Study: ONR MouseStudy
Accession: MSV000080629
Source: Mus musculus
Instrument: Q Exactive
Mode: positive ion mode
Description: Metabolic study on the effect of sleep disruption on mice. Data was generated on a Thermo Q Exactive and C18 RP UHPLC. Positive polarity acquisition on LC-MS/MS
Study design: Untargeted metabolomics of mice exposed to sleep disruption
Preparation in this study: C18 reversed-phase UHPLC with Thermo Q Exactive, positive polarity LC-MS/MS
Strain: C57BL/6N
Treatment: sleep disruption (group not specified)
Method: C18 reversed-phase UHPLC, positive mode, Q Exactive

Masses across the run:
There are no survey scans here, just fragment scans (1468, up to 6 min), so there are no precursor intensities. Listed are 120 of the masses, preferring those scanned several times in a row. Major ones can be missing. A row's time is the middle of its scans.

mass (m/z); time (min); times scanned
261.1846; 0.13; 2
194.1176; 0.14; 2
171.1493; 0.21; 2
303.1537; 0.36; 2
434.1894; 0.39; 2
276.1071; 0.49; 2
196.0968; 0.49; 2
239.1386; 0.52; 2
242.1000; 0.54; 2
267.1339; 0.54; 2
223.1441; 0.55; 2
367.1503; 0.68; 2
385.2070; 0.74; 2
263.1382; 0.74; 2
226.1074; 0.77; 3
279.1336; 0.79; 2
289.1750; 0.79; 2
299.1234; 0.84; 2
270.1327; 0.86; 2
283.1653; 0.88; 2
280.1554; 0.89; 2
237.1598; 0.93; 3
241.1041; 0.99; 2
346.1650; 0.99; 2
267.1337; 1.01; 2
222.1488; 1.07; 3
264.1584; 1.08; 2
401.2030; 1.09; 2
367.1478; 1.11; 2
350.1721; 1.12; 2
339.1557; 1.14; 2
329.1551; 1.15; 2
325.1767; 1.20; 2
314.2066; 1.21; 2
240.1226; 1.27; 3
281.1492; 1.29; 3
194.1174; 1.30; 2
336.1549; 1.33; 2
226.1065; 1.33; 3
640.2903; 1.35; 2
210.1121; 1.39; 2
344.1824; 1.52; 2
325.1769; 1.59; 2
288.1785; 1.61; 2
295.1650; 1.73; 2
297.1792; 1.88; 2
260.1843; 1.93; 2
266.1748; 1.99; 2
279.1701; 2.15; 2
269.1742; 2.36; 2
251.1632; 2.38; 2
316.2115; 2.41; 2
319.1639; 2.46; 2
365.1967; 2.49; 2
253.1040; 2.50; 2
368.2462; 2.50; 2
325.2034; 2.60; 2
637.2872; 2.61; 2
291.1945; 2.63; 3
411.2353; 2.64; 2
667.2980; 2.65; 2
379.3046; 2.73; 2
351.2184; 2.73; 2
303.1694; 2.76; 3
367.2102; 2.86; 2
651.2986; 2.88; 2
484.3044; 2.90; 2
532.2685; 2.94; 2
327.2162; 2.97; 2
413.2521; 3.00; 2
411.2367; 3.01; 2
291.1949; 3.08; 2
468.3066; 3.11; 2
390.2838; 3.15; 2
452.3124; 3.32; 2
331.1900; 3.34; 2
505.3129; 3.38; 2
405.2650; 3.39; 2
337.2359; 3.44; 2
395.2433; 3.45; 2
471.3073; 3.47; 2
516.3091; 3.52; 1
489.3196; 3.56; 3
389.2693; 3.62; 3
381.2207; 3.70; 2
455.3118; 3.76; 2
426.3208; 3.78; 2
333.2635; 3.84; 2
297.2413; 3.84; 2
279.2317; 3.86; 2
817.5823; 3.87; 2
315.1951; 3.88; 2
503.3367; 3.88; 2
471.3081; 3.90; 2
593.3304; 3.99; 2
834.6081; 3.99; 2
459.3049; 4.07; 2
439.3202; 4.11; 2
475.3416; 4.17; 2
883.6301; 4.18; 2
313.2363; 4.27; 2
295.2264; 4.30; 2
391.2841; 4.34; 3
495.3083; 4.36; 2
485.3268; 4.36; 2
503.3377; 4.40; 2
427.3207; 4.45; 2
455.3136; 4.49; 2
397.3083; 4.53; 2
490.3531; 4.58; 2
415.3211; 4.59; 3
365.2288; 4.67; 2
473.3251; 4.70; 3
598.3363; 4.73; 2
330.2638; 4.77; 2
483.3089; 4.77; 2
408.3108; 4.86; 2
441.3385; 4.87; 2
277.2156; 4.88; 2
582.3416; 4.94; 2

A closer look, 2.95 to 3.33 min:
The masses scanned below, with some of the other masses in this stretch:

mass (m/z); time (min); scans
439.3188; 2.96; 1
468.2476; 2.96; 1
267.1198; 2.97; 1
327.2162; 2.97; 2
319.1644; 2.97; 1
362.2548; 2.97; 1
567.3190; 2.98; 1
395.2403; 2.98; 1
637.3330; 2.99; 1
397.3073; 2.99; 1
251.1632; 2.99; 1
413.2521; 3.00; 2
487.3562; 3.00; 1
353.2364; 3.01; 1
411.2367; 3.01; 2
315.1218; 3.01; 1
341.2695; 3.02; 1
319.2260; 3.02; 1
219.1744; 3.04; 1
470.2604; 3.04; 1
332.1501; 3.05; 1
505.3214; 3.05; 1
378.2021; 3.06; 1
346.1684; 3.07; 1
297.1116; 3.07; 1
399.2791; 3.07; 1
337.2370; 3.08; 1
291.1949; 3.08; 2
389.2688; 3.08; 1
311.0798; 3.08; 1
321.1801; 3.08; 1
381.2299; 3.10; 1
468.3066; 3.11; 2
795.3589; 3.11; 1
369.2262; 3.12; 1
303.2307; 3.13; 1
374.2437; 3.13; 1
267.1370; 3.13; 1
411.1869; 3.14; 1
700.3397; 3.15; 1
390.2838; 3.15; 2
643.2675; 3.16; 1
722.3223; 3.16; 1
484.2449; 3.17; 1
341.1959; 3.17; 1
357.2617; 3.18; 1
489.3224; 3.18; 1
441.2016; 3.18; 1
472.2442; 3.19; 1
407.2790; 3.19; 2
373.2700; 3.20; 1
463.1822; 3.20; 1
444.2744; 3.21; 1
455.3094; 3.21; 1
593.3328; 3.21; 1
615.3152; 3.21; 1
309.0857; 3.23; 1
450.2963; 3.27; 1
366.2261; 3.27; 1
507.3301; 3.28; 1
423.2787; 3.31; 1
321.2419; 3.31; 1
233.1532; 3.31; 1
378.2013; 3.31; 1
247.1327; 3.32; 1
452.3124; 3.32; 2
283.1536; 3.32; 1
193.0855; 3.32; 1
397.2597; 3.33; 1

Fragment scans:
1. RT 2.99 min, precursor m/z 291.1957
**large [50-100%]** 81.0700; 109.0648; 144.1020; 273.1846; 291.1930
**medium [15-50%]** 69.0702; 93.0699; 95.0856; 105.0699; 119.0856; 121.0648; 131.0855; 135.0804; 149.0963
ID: Losses from the precursor: H2O to 273.1846. Low-mass fragments fit 121.0648 C8H9O+, 119.0856 C9H11+, 109.0648 C7H9O+, 105.0699 C8H9+, 81.0700 C6H9+. No formula scored well. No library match.

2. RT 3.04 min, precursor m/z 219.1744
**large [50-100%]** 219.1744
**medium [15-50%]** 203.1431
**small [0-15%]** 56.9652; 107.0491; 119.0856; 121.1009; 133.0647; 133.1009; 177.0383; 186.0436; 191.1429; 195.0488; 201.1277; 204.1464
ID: Ion formula probably C15H23O+. Confidence 0.74.
Chance of each structure for C15H22O [M+H]+: 3,5-Di-tert-butylbenzaldehyde, CC(C)(C)c1cc(C=O)cc(C(C)(C)C)c1, p=38% | something else, p=62%

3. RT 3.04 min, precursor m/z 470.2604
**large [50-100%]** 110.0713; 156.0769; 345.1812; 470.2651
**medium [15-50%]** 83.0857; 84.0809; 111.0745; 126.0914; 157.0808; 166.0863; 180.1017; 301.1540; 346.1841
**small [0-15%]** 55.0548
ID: Low-mass fragments fit 126.0914 C7H12NO+, 84.0809 C5H10N+, 83.0857 C6H11+, 55.0548 C4H7+. No formula scored well. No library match.

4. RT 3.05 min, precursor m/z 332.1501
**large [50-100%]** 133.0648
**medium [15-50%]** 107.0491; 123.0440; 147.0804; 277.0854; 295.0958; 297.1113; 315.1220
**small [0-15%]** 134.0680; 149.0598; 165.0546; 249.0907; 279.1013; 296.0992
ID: Assigned product ions: 297.1113 C18H17O4+, 133.0648 C9H9O+. Ion C18H22NO5+, likely [M+NH4]+ of C18H18O5; structure open. Confidence 1.00. Likely class: Furanoid lignans.
Chance of each structure for C18H18O5 [M+NH4]+: 4-Hydroxyenterolactone, O=C1OCC(Cc2cccc(O)c2)C1Cc1ccc(O)c(O)c1, p=9% | 5-Hydroxyenterolactone, O=C1OCC(Cc2cccc(O)c2)C1Cc1cc(O)cc(O)c1, p=9% | something else, p=82%

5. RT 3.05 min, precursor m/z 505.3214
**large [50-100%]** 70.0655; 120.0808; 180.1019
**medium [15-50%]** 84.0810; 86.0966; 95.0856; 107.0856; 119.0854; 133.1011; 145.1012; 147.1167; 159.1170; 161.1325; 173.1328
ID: Low-mass fragments fit 173.1328 C13H17+, 145.1012 C11H13+, 120.0808 C8H10N+, 84.0810 C5H10N+, 70.0655 C4H8N+. No formula scored well. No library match.

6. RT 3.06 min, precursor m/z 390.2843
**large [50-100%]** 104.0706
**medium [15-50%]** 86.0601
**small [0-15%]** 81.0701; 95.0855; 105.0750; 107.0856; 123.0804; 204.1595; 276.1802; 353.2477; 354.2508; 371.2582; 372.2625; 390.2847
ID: Ion formula probably C20H40NO6+. This scan alone may not settle the call. Confidence 0.75.

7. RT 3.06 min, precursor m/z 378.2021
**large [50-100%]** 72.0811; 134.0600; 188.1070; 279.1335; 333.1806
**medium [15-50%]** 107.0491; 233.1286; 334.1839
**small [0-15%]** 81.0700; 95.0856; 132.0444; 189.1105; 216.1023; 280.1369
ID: Losses from the precursor: CH3NO to 333.1806. Low-mass fragments fit 95.0856 C7H11+, 81.0700 C6H9+, 72.0811 C4H10N+. Formula candidates: C19H28N3O5+, score 0.29. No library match.

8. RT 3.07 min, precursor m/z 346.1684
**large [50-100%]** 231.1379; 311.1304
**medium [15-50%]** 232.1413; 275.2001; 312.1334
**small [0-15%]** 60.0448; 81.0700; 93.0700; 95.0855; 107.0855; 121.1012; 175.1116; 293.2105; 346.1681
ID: Losses from the precursor: H2O + NH3 to 311.1304. Low-mass fragments fit 107.0855 C8H11+, 95.0855 C7H11+, 93.0700 C7H9+, 81.0700 C6H9+, 60.0448 C2H6NO+. Formula candidates: C19H25ClN3O+, score 0.27; C16H28NO5S+, score 0.11. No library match.

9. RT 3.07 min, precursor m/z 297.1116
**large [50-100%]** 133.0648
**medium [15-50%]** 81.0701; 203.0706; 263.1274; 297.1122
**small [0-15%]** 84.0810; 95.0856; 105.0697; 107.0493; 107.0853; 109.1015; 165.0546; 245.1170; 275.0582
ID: Low-mass fragments fit 107.0853 C8H11+, 107.0493 C7H7O+, 95.0856 C7H11+, 84.0810 C5H10N+, 81.0701 C6H9+. No formula scored well. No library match.

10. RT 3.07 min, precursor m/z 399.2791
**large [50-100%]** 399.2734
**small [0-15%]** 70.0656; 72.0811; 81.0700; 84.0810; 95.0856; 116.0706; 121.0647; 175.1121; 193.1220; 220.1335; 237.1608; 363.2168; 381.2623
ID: Low-mass fragments fit 95.0856 C7H11+, 84.0810 C5H10N+, 81.0700 C6H9+, 72.0811 C4H10N+, 70.0656 C4H8N+. No formula scored well. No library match.

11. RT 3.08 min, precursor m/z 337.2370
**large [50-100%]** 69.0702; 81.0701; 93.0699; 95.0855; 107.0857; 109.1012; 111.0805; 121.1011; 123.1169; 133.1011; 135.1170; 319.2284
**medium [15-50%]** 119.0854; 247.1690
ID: Low-mass fragments fit 123.1169 C9H15+, 109.1012 C8H13+, 107.0857 C8H11+, 95.0855 C7H11+, 81.0701 C6H9+. No formula scored well. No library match.

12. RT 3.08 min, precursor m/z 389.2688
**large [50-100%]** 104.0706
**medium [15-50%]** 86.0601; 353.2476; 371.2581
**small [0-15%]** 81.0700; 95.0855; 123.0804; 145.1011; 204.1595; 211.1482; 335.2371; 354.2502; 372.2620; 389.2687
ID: Losses from the precursor: H2O to 371.2581, 2 H2O to 353.2476. Peaks explained: 371.2581 C24H35O3+, 353.2476 C24H33O2+. Ion formula probably C24H37O4+. Some main peaks are unassigned, so the spectrum may be mixed.

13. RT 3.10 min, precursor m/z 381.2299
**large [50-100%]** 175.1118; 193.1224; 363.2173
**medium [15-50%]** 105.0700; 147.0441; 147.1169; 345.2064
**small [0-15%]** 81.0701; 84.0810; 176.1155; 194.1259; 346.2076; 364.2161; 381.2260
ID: Low-mass fragments fit 147.1169 C11H15+, 105.0700 C8H9+, 84.0810 C5H10N+, 81.0701 C6H9+. Formula candidates: C22H29N4O2+, score 0.12. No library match.

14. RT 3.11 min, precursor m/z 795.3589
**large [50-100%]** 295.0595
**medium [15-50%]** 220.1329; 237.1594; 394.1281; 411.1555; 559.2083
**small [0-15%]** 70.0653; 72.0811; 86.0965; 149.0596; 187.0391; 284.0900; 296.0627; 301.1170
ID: Low-mass fragments fit 86.0965 C5H12N+, 72.0811 C4H10N+, 70.0653 C4H8N+. No formula scored well. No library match.

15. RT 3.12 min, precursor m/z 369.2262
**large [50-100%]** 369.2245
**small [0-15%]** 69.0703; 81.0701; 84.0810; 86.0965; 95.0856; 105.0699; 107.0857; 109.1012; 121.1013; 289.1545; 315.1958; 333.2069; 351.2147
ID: Losses from the precursor: H2O to 351.2147, 3 H2O to 315.1958. Low-mass fragments fit 109.1012 C8H13+, 107.0857 C8H11+, 95.0856 C7H11+, 84.0810 C5H10N+, 81.0701 C6H9+. No formula scored well. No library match.

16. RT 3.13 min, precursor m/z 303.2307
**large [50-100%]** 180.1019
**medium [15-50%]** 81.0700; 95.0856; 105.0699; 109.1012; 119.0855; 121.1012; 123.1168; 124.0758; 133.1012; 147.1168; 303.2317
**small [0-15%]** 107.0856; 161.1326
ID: Ion formula probably C20H31O2+. This ion alone may not settle the call. Confidence 0.76.

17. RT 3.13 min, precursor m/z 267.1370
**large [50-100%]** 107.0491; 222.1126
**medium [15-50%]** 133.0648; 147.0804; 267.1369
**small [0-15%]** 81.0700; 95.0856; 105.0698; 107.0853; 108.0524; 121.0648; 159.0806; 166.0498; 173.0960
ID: Ion formula probably C18H19O2+. This scan alone may not settle the call. Confidence 0.86.
Chance of each structure for C18H18O2 [M+H]+: 4b,5,6,10b,11,12-hexahydrochrysene-2,8-diol, Oc1ccc2c(c1)CCC1c3ccc(O)cc3CCC21, p=6% | Oc1ccc2c(c1)CCC1(C2)Cc2ccc(O)cc2C1, p=4% | Oc1ccc2c(c1)CC1(CC2)Cc2ccc(O)cc2C1, p=3% | something else, p=87%

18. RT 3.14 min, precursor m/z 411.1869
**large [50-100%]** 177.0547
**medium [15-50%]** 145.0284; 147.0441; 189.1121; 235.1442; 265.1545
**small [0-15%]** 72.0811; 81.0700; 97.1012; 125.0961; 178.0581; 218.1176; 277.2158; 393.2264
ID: Low-mass fragments fit 125.0961 C8H13O+, 97.1012 C7H13+, 81.0700 C6H9+, 72.0811 C4H10N+. Formula candidates: C18H27N4O7+, score 0.11. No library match.

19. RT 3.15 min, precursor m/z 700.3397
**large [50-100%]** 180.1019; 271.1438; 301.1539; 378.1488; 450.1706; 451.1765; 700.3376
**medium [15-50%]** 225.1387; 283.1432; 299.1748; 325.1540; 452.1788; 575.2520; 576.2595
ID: No formula scored well. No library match.

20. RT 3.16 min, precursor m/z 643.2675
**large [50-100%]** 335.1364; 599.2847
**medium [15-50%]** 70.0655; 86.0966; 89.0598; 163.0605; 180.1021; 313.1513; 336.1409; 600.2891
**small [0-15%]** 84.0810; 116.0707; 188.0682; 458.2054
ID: Low-mass fragments fit 116.0707 C5H10NO2+, 89.0598 C4H9O2+, 86.0966 C5H12N+, 84.0810 C5H10N+, 70.0655 C4H8N+. No formula scored well. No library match.

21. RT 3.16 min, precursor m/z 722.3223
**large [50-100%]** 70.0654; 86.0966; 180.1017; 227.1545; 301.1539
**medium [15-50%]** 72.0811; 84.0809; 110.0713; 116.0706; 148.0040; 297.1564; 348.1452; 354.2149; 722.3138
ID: Low-mass fragments fit 116.0706 C5H10NO2+, 86.0966 C5H12N+, 84.0809 C5H10N+, 72.0811 C4H10N+, 70.0654 C4H8N+. No formula scored well. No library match.

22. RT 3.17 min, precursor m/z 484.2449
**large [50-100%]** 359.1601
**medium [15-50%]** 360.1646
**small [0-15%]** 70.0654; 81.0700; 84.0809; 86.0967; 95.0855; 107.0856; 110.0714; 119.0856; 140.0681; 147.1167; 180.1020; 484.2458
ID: Ion formula probably C26H34N3O6+. This ion alone may not settle the call. Confidence 0.59.

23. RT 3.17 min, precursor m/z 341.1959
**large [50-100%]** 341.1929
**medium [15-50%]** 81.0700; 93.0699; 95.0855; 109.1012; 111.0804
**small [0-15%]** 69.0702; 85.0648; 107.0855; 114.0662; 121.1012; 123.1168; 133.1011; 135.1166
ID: Low-mass fragments fit 109.1012 C8H13+, 107.0855 C8H11+, 95.0855 C7H11+, 93.0699 C7H9+, 81.0700 C6H9+. No formula scored well. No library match.

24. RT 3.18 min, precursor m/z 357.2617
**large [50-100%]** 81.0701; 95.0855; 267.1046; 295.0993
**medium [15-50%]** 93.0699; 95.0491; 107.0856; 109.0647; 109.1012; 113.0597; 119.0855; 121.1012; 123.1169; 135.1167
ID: Low-mass fragments fit 123.1169 C9H15+, 109.1012 C8H13+, 107.0856 C8H11+, 95.0855 C7H11+, 81.0701 C6H9+. No formula scored well. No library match.

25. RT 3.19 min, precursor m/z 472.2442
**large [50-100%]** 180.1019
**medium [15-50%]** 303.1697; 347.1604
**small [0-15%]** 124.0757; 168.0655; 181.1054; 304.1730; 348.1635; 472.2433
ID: Formula candidates: C25H34N3O6+, score 0.28. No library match.

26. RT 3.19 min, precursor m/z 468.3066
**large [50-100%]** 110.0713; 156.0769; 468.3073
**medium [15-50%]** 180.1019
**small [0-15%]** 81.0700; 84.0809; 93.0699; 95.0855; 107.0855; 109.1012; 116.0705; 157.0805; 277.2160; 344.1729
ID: Ion C24H42N3O6+, likely [M+H]+ of C24H41N3O6; structure open. Confidence 0.78.
Chance of each structure for C24H41N3O6 [M+H]+: CCCCCCCCC1OOC(CCCCCCCC(=O)NC(Cc2cnc[nH]2)C(=O)O)O1 (in silico), p=11% | something else, p=89%

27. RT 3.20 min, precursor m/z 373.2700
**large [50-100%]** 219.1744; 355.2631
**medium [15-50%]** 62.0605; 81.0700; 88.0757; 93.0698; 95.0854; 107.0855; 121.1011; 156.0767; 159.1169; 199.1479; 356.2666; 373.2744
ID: Low-mass fragments fit 159.1169 C12H15+, 107.0855 C8H11+, 95.0854 C7H11+, 88.0757 C4H10NO+, 81.0700 C6H9+. No formula scored well. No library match.

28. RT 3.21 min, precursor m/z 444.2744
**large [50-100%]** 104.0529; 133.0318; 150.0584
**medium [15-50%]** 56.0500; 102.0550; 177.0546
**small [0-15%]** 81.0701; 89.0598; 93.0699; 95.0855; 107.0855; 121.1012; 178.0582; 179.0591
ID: Low-mass fragments fit 102.0550 C4H8NO2+, 95.0855 C7H11+, 89.0598 C4H9O2+, 81.0701 C6H9+, 56.0500 C3H6N+. No formula scored well. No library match.

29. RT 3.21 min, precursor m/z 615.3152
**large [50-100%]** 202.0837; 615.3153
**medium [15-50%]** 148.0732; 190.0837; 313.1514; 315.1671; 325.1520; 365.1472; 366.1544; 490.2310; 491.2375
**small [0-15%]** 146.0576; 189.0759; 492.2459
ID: [M+Na]+ of C33H44N4O6; best candidate, uncertain: Urobilinogen, CCC1=C(C)C(Cc2[nH]c(Cc3[nH]c(CC4NC(=O)C(C)=C4CC)c(C)c3CCC(=O)O)c(CCC(=O)O)c2C)NC1=O. Confidence 0.64. Likely class: Tetrapyrroles and derivatives.
Chance of each structure for C33H44N4O6 [M+Na]+: Urobilinogen, CCC1=C(C)C(Cc2[nH]c(Cc3[nH]c(CC4NC(=O)C(C)=C4CC)c(C)c3CCC(=O)O)c(CCC(=O)O)c2C)NC1=O, p=64% | CCC1=C(C)C(Cc2[nH]c(Cc3[nH]c(CC4NC(=O)C(CC)=C4C)c(C)c3CCC(=O)O)c(CCC(=O)O)c2C)NC1=O, p=4% | something else, p=32%

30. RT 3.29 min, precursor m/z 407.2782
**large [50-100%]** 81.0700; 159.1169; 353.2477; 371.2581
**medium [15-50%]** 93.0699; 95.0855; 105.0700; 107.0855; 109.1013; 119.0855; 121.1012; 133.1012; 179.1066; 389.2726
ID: Losses from the precursor: 2 H2O to 371.2581, 3 H2O to 353.2477. Low-mass fragments fit 159.1169 C12H15+, 107.0855 C8H11+, 95.0855 C7H11+, 93.0699 C7H9+, 81.0700 C6H9+. No formula scored well. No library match.

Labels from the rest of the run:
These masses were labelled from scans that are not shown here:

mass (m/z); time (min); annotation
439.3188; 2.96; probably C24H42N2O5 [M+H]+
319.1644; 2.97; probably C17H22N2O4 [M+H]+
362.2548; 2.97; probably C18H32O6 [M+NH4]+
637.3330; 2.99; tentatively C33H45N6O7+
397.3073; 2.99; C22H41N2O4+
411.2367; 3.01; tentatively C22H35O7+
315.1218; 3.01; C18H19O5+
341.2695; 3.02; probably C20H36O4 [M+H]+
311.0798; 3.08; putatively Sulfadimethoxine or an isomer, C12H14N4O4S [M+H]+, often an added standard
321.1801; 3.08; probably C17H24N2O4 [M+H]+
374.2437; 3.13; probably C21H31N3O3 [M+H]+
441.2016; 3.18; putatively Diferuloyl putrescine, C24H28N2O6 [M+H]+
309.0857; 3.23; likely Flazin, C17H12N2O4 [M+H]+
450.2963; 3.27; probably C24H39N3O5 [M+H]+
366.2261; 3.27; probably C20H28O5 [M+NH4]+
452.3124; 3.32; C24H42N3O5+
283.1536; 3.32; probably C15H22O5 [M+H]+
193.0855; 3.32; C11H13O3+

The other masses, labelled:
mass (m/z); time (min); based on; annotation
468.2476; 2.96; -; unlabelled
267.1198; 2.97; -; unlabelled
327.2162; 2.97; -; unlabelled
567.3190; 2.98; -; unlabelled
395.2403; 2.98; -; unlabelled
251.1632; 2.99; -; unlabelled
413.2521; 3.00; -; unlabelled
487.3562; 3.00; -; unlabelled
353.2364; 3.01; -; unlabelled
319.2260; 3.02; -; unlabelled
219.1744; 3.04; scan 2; tentatively C15H23O+
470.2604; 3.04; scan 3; unlabelled
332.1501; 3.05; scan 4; probably C18H18O5 [M+NH4]+
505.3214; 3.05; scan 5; unlabelled
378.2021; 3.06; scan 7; unlabelled
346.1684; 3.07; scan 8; unlabelled
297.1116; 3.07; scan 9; unlabelled
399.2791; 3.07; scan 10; unlabelled
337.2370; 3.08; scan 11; unlabelled
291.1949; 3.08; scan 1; unlabelled
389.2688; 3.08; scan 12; tentatively C24H37O4+ (the spectrum may be mixed)
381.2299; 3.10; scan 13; unlabelled
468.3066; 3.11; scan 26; probably C24H41N3O6 [M+H]+
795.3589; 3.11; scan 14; unlabelled
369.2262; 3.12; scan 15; unlabelled
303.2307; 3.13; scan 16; tentatively C20H31O2+
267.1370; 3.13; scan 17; tentatively C18H19O2+
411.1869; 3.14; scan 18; unlabelled
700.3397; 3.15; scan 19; unlabelled
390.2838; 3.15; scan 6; tentatively C20H40NO6+
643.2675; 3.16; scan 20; unlabelled
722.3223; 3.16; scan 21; unlabelled
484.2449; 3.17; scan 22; tentatively C26H34N3O6+
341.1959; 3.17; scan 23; unlabelled
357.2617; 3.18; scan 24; unlabelled
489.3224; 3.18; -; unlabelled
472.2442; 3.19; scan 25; unlabelled
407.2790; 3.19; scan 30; unlabelled
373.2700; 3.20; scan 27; unlabelled
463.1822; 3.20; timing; probably [M+Na]+ of the molecule that gives 441.2016 (putatively Diferuloyl putrescine)
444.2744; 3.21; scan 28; unlabelled
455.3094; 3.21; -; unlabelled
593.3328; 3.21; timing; probably [M+H]+ of the molecule that gives 615.3152 (tentatively Urobilinogen)
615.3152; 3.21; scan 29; tentatively Urobilinogen, C33H44N4O6 [M+Na]+
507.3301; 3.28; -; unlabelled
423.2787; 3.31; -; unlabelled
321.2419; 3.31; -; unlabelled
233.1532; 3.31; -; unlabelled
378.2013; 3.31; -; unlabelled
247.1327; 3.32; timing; probably [M+H-2H2O]+ of the molecule that gives 283.1536 (C15H22O5)
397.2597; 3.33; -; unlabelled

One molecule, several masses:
- At 3.18 min, 2 masses probably come from one molecule, putatively Diferuloyl putrescine (C24H28N2O6): 441.2016 [M+H]+ and 463.1822 [M+Na]+.
- At 3.21 min, 2 masses probably come from one molecule, tentatively Urobilinogen (C33H44N4O6): 615.3152 [M+Na]+ and 593.3328 [M+H]+.
- At 3.32 min, 2 masses probably come from one molecule, C15H22O5: 283.1536 [M+H]+ and 247.1327 [M+H-2H2O]+.